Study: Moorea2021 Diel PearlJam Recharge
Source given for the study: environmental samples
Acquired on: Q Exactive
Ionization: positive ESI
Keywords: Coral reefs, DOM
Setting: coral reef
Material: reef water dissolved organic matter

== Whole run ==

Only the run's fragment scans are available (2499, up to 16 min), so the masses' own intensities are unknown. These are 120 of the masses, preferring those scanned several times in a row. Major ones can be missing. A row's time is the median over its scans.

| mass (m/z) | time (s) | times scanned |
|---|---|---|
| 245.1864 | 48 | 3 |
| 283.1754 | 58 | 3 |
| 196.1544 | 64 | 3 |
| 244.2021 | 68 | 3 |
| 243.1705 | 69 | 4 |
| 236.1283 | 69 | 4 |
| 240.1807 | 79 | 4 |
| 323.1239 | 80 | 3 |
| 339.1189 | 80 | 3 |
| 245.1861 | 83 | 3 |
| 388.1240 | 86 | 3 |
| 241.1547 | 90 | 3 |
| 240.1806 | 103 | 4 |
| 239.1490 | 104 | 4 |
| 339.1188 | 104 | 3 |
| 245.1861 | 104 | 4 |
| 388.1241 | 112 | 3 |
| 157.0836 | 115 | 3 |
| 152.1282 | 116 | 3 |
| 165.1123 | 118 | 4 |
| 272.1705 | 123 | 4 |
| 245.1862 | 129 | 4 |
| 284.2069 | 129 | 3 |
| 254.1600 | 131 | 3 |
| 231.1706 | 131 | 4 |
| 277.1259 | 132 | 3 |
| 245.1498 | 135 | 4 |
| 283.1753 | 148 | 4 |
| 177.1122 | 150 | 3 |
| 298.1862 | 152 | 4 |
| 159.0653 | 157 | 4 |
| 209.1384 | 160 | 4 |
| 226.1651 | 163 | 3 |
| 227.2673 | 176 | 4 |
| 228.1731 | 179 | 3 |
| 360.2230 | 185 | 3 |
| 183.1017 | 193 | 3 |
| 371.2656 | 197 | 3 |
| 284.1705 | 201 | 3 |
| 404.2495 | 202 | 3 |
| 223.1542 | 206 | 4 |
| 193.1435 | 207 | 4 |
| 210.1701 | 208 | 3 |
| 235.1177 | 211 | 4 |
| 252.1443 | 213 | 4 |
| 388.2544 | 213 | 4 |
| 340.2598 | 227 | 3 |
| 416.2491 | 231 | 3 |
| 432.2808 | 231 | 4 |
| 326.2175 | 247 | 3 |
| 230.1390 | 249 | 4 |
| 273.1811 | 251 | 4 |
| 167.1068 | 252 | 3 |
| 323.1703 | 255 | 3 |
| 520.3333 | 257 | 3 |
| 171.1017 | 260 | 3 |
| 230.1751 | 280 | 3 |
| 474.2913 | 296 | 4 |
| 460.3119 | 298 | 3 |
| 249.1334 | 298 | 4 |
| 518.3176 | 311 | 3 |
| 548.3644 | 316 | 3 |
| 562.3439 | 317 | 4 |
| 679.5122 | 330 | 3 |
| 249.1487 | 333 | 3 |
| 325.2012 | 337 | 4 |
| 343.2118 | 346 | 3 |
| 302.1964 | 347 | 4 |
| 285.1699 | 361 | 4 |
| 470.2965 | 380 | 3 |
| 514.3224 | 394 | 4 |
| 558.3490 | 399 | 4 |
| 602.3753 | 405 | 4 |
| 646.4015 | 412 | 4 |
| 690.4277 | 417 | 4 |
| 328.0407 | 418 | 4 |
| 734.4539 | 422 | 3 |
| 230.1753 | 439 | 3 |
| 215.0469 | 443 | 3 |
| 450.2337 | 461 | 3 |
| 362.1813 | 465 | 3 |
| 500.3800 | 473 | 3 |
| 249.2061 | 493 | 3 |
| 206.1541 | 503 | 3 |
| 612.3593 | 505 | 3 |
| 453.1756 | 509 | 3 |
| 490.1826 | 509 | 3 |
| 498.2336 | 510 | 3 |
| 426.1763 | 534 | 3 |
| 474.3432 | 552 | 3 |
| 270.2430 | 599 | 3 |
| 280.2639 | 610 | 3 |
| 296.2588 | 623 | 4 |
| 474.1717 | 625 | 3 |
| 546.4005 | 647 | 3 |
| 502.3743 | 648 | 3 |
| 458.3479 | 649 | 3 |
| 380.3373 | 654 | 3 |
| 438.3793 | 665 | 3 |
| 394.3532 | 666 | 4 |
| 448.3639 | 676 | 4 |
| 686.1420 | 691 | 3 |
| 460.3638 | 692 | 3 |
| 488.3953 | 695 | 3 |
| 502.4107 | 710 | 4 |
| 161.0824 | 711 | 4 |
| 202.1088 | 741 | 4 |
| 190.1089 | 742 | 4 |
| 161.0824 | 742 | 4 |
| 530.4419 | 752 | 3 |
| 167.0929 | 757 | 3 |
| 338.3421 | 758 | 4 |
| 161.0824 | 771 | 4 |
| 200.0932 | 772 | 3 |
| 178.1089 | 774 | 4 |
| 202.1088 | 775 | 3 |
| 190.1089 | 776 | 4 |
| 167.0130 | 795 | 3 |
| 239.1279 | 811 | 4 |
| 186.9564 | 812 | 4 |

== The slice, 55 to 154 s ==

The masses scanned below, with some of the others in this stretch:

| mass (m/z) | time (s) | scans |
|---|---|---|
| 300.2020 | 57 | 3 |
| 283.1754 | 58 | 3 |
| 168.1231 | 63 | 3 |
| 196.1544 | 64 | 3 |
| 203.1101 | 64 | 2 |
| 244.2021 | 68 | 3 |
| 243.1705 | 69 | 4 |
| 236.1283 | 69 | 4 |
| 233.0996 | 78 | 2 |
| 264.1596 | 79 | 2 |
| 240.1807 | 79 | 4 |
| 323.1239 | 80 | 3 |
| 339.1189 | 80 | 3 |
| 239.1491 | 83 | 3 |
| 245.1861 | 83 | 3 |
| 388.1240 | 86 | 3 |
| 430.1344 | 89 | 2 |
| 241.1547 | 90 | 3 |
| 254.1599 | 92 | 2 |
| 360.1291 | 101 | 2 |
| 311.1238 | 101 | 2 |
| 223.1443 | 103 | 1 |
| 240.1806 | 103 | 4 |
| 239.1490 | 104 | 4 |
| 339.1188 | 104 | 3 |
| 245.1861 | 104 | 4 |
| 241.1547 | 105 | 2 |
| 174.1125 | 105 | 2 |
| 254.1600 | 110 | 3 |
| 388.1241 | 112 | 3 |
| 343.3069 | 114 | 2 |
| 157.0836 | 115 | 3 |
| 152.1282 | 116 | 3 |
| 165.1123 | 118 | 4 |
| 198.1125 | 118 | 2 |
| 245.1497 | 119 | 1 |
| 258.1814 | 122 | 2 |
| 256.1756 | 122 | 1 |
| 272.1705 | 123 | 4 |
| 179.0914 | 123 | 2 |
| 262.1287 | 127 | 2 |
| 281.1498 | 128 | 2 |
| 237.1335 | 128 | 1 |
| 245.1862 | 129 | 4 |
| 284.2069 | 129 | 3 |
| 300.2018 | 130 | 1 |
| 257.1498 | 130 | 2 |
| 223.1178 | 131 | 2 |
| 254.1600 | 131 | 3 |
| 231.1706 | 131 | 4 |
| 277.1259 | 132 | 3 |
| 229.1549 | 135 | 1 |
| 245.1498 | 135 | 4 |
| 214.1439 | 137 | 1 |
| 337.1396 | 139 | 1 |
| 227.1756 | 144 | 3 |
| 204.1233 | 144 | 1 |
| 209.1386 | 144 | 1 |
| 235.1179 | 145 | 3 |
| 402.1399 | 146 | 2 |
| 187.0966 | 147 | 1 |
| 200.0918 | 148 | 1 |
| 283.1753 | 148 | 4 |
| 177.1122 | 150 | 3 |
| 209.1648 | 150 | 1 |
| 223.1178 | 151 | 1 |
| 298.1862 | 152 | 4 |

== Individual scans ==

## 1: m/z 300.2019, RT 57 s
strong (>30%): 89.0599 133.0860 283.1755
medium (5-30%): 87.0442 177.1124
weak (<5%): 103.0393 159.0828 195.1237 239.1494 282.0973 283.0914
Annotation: C12H26O7, seen as [M+NH4]+; assigned to Hexaethylene glycol, OCCOCCOCCOCCOCCOCCO. Class: Organooxygen compounds.
Ranked candidates for C12H26O7 [M+NH4]+:
93% Hexaethylene glycol, OCCOCCOCCOCCOCCOCCO
7% not listed
Fragment ions:
283.1755 C12H27O7+ (loss of NH3)
133.0860 C6H13O3+
89.0599 C4H9O2+
87.0442 C4H7O2+

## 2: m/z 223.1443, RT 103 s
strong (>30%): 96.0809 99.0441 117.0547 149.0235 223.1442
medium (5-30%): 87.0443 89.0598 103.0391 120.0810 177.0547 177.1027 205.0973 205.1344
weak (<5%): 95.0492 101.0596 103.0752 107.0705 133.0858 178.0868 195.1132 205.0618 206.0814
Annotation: Composition C12H19N2O2+; not identified further. A better scan would help confirm this.
Fragment ions:
223.1442 C12H19N2O2+ precursor
205.1344 C12H17N2O+ (loss of H2O)
177.1027 C10H13N2O+ (loss of C2H6O)
120.0810 C8H10N+ (loss of C4H9NO2)
101.0596 C5H9O2+ (loss of C7H10N2)
99.0441 C5H7O2+ (loss of C7H12N2)
96.0809 C6H10N+ (loss of C6H9NO2)
95.0492 C6H7O+ (loss of C6H12N2O)
87.0443 C4H7O2+ (loss of C8H12N2)

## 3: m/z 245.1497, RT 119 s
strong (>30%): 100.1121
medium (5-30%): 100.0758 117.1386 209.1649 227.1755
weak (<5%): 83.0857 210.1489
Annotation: Composition C11H21N2O4+; not identified further.
Fragment ions:
117.1386 C6H17N2+ (loss of C5H4O4)
100.1121 C6H14N+ (loss of C5H7NO4)
100.0758 C5H10NO+ (loss of C6H11NO3)
83.0857 C6H11+ (loss of C5H10N2O4)

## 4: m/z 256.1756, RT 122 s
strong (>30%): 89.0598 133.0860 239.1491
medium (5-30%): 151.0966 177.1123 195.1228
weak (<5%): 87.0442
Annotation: C10H22O6, seen as [M+NH4]+; assigned to pentaethylene glycol, OCCOCCOCCOCCOCCO. Class: Organooxygen compounds.
Ranked candidates for C10H22O6 [M+NH4]+:
91% pentaethylene glycol, OCCOCCOCCOCCOCCO
9% not listed
Fragment ions:
239.1491 C10H23O6+ (loss of NH3)
195.1228 C8H19O5+ (loss of C2H7NO)
177.1123 C8H17O4+
151.0966 C6H15O4+ (loss of C4H11NO2)
133.0860 C6H13O3+
89.0598 C4H9O2+
87.0442 C4H7O2+

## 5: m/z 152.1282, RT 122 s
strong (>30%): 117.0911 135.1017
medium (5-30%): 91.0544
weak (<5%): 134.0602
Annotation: C6H18NO3+; most likely C6H14O3 as [M+NH4]+. No structure assigned.
Ranked candidates for C6H14O3 [M+NH4]+:
25% Trimethylolpropane, CCC(CO)(CO)CO
13% 1,1'-oxydi-2-propanol, CC(O)COCC(C)O
3% 3-(3-hydroxypropoxy)propan-1-ol, OCCCOCCCO
59% not listed
Fragment ions:
135.1017 C6H15O3+ (loss of NH3)
117.0911 C6H13O2+ (loss of H2O + NH3)

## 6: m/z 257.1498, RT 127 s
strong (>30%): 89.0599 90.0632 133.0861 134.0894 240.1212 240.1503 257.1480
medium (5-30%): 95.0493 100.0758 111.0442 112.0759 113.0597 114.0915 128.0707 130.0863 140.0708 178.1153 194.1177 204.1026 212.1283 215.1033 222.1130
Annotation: Composition C12H21N2O4+; not identified further.

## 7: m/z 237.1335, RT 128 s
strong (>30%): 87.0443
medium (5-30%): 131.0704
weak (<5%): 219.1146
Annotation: C10H21O6+; most likely C10H20O6 as [M+H]+. No structure assigned.
Fragment ions:
131.0704 C6H11O3+ (loss of C4H10O3)
87.0443 C4H7O2+ (loss of C6H14O4)

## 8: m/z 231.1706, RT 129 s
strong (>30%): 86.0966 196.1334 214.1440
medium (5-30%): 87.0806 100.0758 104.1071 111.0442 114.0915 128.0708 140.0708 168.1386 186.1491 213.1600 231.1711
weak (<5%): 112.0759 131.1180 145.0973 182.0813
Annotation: C11H23N2O3+; most likely C11H22N2O3 as [M+H]+. No structure assigned. Class: Fatty Acyls.
Ranked candidates for C11H22N2O3 [M+H]+:
14% NC(=O)CCCCC(=O)NCCCCCO (in silico)
86% not listed
Fragment ions:
231.1711 C11H23N2O3+ precursor
214.1440 C11H20NO3+ (loss of NH3)
213.1600 C11H21N2O2+ (loss of H2O)
196.1334 C11H18NO2+ (loss of H2O + NH3)
186.1491 C10H20NO2+ (loss of CH3NO)
168.1386 C10H18NO+ (loss of CH5NO2)
128.0708 C6H10NO2+ (loss of C5H13NO)
114.0915 C6H12NO+ (loss of C5H11NO2)
112.0759 C6H10NO+ (loss of C5H13NO2)
111.0442 C6H7O2+
104.1071 C5H14NO+ (loss of C6H9NO2)
100.0758 C5H10NO+ (loss of C6H13NO2)
87.0806 C5H11O+ (loss of C6H12N2O2)
86.0966 C5H12N+ (loss of C6H11NO3)

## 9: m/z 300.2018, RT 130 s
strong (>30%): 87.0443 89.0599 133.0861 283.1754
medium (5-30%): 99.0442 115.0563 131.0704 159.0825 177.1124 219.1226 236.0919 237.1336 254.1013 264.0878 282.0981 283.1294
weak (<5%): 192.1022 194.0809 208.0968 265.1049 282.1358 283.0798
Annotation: Likely Hexaethylene glycol, OCCOCCOCCOCCOCCOCCO (C12H26O7, [M+NH4]+).
Ranked candidates for C12H26O7 [M+NH4]+:
90% Hexaethylene glycol, OCCOCCOCCOCCOCCOCCO
10% not listed
Fragment ions:
283.1754 C12H27O7+ (loss of NH3)
237.1336 C10H21O6+
219.1226 C10H19O5+
133.0861 C6H13O3+
131.0704 C6H11O3+
99.0442 C5H7O2+
89.0599 C4H9O2+
87.0443 C4H7O2+

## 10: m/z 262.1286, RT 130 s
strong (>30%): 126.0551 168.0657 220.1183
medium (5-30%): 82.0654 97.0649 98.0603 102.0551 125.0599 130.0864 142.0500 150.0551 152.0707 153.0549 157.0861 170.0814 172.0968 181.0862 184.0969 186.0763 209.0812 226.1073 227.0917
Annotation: Composition C11H20NO6+; not identified further.
Fragment ions:
227.0917 C11H15O5+ (loss of H2O + NH3)
226.1073 C11H16NO4+ (loss of 2 H2O)
220.1183 C9H18NO5+ (loss of C2H2O)
209.0812 C11H13O4+ (loss of 2 H2O + NH3)
186.0763 C8H12NO4+ (loss of C3H8O2)
184.0969 C9H14NO3+ (loss of C2H6O3)
181.0862 C10H13O3+
172.0968 C8H14NO3+ (loss of C3H6O3)
170.0814 C8H12NO3+ (loss of C3H8O3)
168.0657 C8H10NO3+
157.0861 C8H13O3+ (loss of C3H7NO3)
153.0549 C8H9O3+
152.0707 C8H10NO2+
150.0551 C8H8NO2+
142.0500 C6H8NO3+ (loss of C5H12O3)
130.0864 C6H12NO2+ (loss of C5H8O4)
126.0551 C6H8NO2+ (loss of C5H12O4)
125.0599 C7H9O2+ (loss of C4H11NO4)
102.0551 C4H8NO2+ (loss of C7H12O4)
98.0603 C5H8NO+ (loss of C6H12O5)
97.0649 C6H9O+ (loss of C5H11NO5)
82.0654 C5H8N+ (loss of C6H12O6)

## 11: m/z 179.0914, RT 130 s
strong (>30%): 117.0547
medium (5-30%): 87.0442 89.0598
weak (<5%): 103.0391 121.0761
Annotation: C7H15O5+; most likely C7H14O5 as [M+H]+. No structure assigned.
Ranked candidates for C7H14O5 [M+H]+:
17% 2-(2-hydroxyethoxy)ethyl 2-methoxyacetate, COCC(=O)OCCOCCO
83% not listed
Fragment ions:
117.0547 C5H9O3+ (loss of C2H6O2)
89.0598 C4H9O2+ (loss of C3H6O3)
87.0442 C4H7O2+ (loss of C3H8O3)

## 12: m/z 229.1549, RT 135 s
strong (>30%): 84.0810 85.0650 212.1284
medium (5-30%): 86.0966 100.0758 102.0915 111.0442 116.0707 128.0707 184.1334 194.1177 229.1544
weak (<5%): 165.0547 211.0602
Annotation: Composition C11H21N2O3+; not identified further.
Fragment ions:
229.1544 C11H21N2O3+ precursor
212.1284 C11H18NO3+ (loss of NH3)
194.1177 C11H16NO2+ (loss of H2O + NH3)
184.1334 C10H18NO2+ (loss of CH3NO)
128.0707 C6H10NO2+ (loss of C5H11NO)
116.0707 C5H10NO2+ (loss of C6H11NO)
111.0442 C6H7O2+ (loss of C5H14N2O)
102.0915 C5H12NO+ (loss of C6H9NO2)
100.0758 C5H10NO+ (loss of C6H11NO2)
86.0966 C5H12N+ (loss of C6H9NO3)
85.0650 C5H9O+ (loss of C6H12N2O2)
84.0810 C5H10N+ (loss of C6H11NO3)

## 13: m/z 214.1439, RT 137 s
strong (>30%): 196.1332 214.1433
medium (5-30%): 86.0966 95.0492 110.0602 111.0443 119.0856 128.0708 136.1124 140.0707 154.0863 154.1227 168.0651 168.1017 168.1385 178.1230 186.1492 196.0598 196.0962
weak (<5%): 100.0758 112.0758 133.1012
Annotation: Composition C11H20NO3+; not identified further.
Fragment ions:
214.1433 C11H20NO3+ precursor
196.1332 C11H18NO2+ (loss of H2O)
186.1492 C10H20NO2+ (loss of CO)
178.1230 C11H16NO+ (loss of 2 H2O)
168.1385 C10H18NO+ (loss of CH2O2)
168.1017 C9H14NO2+ (loss of C2H6O)
154.1227 C9H16NO+ (loss of C2H4O2)
154.0863 C8H12NO2+ (loss of C3H8O)
140.0707 C7H10NO2+ (loss of C4H10O)
136.1124 C9H14N+ (loss of C2H6O3)
133.1012 C10H13+
128.0708 C6H10NO2+ (loss of C5H10O)
119.0856 C9H11+
112.0758 C6H10NO+ (loss of C5H10O2)
111.0443 C6H7O2+ (loss of C5H13NO)
110.0602 C6H8NO+ (loss of C5H12O2)
100.0758 C5H10NO+ (loss of C6H10O2)
95.0492 C6H7O+ (loss of C5H13NO2)
86.0966 C5H12N+ (loss of C6H8O3)

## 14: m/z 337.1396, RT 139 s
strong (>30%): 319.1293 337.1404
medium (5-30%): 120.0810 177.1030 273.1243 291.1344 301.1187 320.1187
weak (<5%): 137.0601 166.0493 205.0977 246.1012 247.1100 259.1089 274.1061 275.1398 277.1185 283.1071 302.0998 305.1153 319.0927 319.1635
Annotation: Composition C16H21N2O6+; not identified further.
Fragment ions:
337.1404 C16H21N2O6+ precursor
319.1293 C16H19N2O5+ (loss of H2O)
301.1187 C16H17N2O4+ (loss of 2 H2O)
291.1344 C15H19N2O4+ (loss of CH2O2)
283.1071 C16H15N2O3+ (loss of 3 H2O)
277.1185 C14H17N2O4+ (loss of C2H4O2)
275.1398 C15H19N2O3+ (loss of CH2O3)
273.1243 C15H17N2O3+ (loss of CH2O2 + H2O)
259.1089 C14H15N2O3+ (loss of C2H6O3)
205.0977 C11H13N2O2+ (loss of C5H8O4)
177.1030 C10H13N2O+ (loss of C6H8O5)
166.0493 C8H8NO3+ (loss of C8H13NO3)
137.0601 C8H9O2+
120.0810 C8H10N+

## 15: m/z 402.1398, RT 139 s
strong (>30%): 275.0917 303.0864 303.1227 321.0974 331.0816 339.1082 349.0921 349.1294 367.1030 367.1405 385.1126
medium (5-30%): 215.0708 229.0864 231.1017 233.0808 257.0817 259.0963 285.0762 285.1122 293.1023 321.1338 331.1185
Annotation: C17H24NO10+; most likely C17H20O10 as [M+NH4]+. No structure assigned.
Fragment ions:
385.1126 C17H21O10+ (loss of NH3)
367.1030 C17H19O9+ (loss of H2O + NH3)
349.0921 C17H17O8+ (loss of 2 H2O + NH3)
339.1082 C16H19O8+ (loss of CH5NO2)
331.0816 C17H15O7+
321.0974 C16H17O7+
303.0864 C16H15O6+
293.1023 C15H17O6+ (loss of C2H7NO4)
285.0762 C16H13O5+
275.0917 C15H15O5+
259.0963 C15H15O4+
257.0817 C15H13O4+
233.0808 C13H13O4+ (loss of C4H11NO6)
231.1017 C14H15O3+ (loss of C3H9NO7)
229.0864 C14H13O3+
215.0708 C13H11O3+

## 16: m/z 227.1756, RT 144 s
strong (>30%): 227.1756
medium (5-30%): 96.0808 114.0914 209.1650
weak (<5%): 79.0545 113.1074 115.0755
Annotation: Composition C12H23N2O2+; not identified further.
Fragment ions:
227.1756 C12H23N2O2+ precursor
209.1650 C12H21N2O+ (loss of H2O)
115.0755 C6H11O2+ (loss of C6H12N2)
114.0914 C6H12NO+ (loss of C6H11NO)
113.1074 C6H13N2+ (loss of C6H10O2)
96.0808 C6H10N+ (loss of C6H13NO2)
79.0545 C6H7+ (loss of C6H16N2O2)

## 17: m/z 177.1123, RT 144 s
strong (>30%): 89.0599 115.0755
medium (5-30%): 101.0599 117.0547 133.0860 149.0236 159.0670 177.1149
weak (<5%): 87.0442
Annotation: Composition C8H17O4+; not identified further.
Fragment ions:
133.0860 C6H13O3+ (loss of C2H4O)
117.0547 C5H9O3+ (loss of C3H8O)
115.0755 C6H11O2+ (loss of C2H6O2)
101.0599 C5H9O2+ (loss of C3H8O2)
89.0599 C4H9O2+ (loss of C4H8O2)

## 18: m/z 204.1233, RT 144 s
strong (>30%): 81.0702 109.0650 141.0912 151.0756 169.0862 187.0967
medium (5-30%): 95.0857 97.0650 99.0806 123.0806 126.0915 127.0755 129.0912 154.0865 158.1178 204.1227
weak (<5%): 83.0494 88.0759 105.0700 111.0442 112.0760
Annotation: Composition C9H18NO4+; not identified further.
Fragment ions:
204.1227 C9H18NO4+ precursor
187.0967 C9H15O4+ (loss of NH3)
169.0862 C9H13O3+ (loss of H2O + NH3)
158.1178 C8H16NO2+ (loss of CH2O2)
154.0865 C8H12NO2+
151.0756 C9H11O2+ (loss of 2 H2O + NH3)
141.0912 C8H13O2+ (loss of CH5NO2)
129.0912 C7H13O2+ (loss of C2H5NO2)
127.0755 C7H11O2+ (loss of C2H7NO2)
123.0806 C8H11O+
109.0650 C7H9O+
99.0806 C6H11O+ (loss of C3H7NO3)
97.0650 C6H9O+ (loss of C3H9NO3)
95.0857 C7H11+ (loss of C2H7NO4)
81.0702 C6H9+ (loss of C3H9NO4)

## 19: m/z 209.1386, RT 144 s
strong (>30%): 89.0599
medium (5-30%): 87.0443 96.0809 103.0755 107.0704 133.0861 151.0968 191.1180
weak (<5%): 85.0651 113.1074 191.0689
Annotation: C9H21O5+; most likely C9H20O5 as [M+H]+. No structure assigned.
Fragment ions:
151.0968 C6H15O4+ (loss of C3H6O)
133.0861 C6H13O3+ (loss of C3H8O2)
107.0704 C4H11O3+ (loss of C5H10O2)
103.0755 C5H11O2+ (loss of C4H10O3)
89.0599 C4H9O2+ (loss of C5H12O3)
87.0443 C4H7O2+

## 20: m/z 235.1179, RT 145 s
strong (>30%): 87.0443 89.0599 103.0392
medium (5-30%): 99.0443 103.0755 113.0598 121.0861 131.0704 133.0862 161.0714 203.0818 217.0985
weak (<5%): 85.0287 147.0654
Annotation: Composition C10H19O6+; not identified further.
Ranked candidates:
12% O=C1COCCOCCOCCOCCO1 as [M+H]+ (in silico)
5% O=C(CO)OCCOCCOCCOCCO as [M+H-H2O]+
83% not listed
Fragment ions:
147.0654 C6H11O4+ (loss of C4H8O2)
133.0862 C6H13O3+ (loss of C4H6O3)
131.0704 C6H11O3+ (loss of C4H8O3)
121.0861 C5H13O3+ (loss of C5H6O3)
113.0598 C6H9O2+ (loss of C4H10O4)
103.0755 C5H11O2+ (loss of C5H8O4)
103.0392 C4H7O3+ (loss of C6H12O3)
99.0443 C5H7O2+ (loss of C5H12O4)
89.0599 C4H9O2+ (loss of C6H10O4)
87.0443 C4H7O2+ (loss of C6H12O4)
85.0287 C4H5O2+ (loss of C6H14O4)

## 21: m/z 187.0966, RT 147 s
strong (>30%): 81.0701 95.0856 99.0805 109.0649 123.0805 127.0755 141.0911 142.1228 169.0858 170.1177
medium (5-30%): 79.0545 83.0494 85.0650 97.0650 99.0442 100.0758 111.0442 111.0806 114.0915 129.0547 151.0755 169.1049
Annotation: C9H15O4+; most likely C9H14O4 as [M+H]+. No structure assigned.
Fragment ions:
169.0858 C9H13O3+ (loss of H2O)
151.0755 C9H11O2+ (loss of 2 H2O)
141.0911 C8H13O2+ (loss of CH2O2)
129.0547 C6H9O3+ (loss of C3H6O)
127.0755 C7H11O2+ (loss of C2H4O2)
123.0805 C8H11O+ (loss of CH2O2 + H2O)
111.0806 C7H11O+ (loss of C2H4O3)
111.0442 C6H7O2+ (loss of C3H8O2)
109.0649 C7H9O+ (loss of C2H6O3)
99.0805 C6H11O+ (loss of C3H4O3)
99.0442 C5H7O2+ (loss of C4H8O2)
97.0650 C6H9O+ (loss of C3H6O3)
95.0856 C7H11+ (loss of C2H4O4)
85.0650 C5H9O+ (loss of C4H6O3)
83.0494 C5H7O+ (loss of C4H8O3)
81.0701 C6H9+ (loss of C3H6O4)
79.0545 C6H7+ (loss of C3H8O4)

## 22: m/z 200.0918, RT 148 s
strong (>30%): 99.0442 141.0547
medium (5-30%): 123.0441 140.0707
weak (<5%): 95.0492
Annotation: Composition C9H14NO4+; not identified further.
Fragment ions:
141.0547 C7H9O3+ (loss of C2H5NO)
140.0707 C7H10NO2+ (loss of C2H4O2)
123.0441 C7H7O2+ (loss of C2H7NO2)
99.0442 C5H7O2+ (loss of C4H7NO2)

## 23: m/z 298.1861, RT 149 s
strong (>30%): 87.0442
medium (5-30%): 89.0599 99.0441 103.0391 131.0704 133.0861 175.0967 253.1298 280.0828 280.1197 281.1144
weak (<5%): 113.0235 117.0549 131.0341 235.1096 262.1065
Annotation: C12H28NO7+; most likely C12H24O7 as [M+NH4]+. No structure assigned.
Fragment ions:
133.0861 C6H13O3+ (loss of C6H15NO4)
131.0704 C6H11O3+
131.0341 C5H7O4+
117.0549 C5H9O3+
103.0391 C4H7O3+
99.0441 C5H7O2+
89.0599 C4H9O2+
87.0442 C4H7O2+

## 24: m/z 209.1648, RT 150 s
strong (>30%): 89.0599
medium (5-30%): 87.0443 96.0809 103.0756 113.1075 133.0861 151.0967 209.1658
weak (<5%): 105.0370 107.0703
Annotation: Composition C12H21N2O+; not identified further. A better scan would help confirm this. Much of the strong signal is not assigned to this ion.

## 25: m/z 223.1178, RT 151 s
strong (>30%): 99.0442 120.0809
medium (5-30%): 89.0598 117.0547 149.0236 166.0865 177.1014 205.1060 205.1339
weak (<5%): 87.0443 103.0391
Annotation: By mass alone: 166.0865 C9H12NO2+, 120.0809 C8H10N+, 117.0547 C5H9O3+, 89.0598 C4H9O2+.

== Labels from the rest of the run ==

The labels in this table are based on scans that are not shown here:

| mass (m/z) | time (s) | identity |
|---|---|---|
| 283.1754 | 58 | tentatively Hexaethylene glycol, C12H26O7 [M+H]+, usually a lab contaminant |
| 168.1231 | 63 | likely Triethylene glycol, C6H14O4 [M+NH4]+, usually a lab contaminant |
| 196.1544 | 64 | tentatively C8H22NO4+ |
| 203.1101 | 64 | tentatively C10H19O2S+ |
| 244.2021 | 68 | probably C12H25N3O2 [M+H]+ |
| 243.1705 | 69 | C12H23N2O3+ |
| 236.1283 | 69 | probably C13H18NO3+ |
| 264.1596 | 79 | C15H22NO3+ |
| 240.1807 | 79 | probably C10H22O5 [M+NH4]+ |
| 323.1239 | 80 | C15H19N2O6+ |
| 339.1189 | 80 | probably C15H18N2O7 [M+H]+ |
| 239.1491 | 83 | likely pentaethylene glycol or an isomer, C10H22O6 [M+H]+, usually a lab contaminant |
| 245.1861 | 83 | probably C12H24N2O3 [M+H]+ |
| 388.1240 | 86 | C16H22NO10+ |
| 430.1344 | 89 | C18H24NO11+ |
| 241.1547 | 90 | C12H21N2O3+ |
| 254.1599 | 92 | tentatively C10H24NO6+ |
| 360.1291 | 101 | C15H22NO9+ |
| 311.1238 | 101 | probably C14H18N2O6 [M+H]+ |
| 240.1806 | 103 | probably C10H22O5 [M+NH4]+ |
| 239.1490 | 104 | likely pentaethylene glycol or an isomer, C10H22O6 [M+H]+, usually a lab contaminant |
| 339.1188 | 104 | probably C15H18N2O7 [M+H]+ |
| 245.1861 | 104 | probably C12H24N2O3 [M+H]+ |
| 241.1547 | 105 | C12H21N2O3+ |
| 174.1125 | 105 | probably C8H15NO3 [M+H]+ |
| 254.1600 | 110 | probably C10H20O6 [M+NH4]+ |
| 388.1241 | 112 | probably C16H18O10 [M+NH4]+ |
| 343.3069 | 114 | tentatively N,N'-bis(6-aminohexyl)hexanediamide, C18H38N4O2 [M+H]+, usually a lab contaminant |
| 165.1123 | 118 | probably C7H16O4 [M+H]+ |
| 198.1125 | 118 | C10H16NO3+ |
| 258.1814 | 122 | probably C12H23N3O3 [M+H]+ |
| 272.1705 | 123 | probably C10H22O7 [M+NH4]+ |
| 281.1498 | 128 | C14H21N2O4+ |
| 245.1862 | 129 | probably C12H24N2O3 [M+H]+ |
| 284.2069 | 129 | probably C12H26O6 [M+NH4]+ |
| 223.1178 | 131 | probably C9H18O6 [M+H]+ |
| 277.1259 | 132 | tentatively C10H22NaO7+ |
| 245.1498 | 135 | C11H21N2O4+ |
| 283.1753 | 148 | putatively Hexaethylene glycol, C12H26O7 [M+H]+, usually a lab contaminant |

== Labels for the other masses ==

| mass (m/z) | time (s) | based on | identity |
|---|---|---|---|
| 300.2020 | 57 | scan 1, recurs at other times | Hexaethylene glycol, C12H26O7 [M+NH4]+, usually a lab contaminant (perhaps background, or a peak's tail) |
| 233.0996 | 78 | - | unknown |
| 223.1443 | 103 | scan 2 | probably C12H19N2O2+ |
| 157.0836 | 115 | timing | probably [M+Na]+ of the molecule that gives 152.1282 (C6H14O3) |
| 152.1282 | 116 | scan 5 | probably C6H14O3 [M+NH4]+ |
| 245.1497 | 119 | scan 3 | C11H21N2O4+ |
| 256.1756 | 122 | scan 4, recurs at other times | pentaethylene glycol, C10H22O6 [M+NH4]+, usually a lab contaminant (perhaps background, or a peak's tail) |
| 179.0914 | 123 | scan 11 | probably C7H14O5 [M+H]+ |
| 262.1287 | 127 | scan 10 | C11H20NO6+ |
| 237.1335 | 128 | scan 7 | probably C10H20O6 [M+H]+ |
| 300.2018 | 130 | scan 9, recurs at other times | likely Hexaethylene glycol, C12H26O7 [M+NH4]+, usually a lab contaminant (perhaps background, or a peak's tail) |
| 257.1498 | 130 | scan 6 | probably C12H21N2O4+ |
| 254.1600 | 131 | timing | probably [M+NH4]+ of the molecule that gives 237.1335 (C10H20O6) |
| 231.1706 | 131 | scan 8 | probably C11H22N2O3 [M+H]+ |
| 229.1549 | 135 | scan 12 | C11H21N2O3+ |
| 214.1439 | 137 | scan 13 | C11H20NO3+ |
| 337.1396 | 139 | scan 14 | C16H21N2O6+ |
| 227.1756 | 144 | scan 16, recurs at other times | C12H23N2O2+ (perhaps background, or a peak's tail) |
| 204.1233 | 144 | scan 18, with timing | probably [M+NH4]+ of the molecule that gives 187.0966 (C9H14O4) |
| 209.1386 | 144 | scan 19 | probably C9H20O5 [M+H]+ |
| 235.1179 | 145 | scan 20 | C10H19O6+ |
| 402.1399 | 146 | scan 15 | probably C17H20O10 [M+NH4]+ |
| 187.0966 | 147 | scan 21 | probably C9H14O4 [M+H]+ |
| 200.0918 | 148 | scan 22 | C9H14NO4+ |
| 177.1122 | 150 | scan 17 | C8H17O4+ |
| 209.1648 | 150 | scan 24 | probably C12H21N2O+ (the spectrum may be mixed) |
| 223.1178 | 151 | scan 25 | unknown |
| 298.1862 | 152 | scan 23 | probably C12H24O7 [M+NH4]+ |

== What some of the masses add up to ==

- At 116 s, 2 masses probably come from one molecule, C6H14O3: 152.1282 [M+NH4]+ and 157.0836 [M+Na]+.
- At 128 s, 2 masses probably come from one molecule, C10H20O6: 237.1335 [M+H]+ and 254.1600 [M+NH4]+.
- At 147 s, 2 masses probably come from one molecule, C9H14O4: 187.0966 [M+H]+ and 204.1233 [M+NH4]+.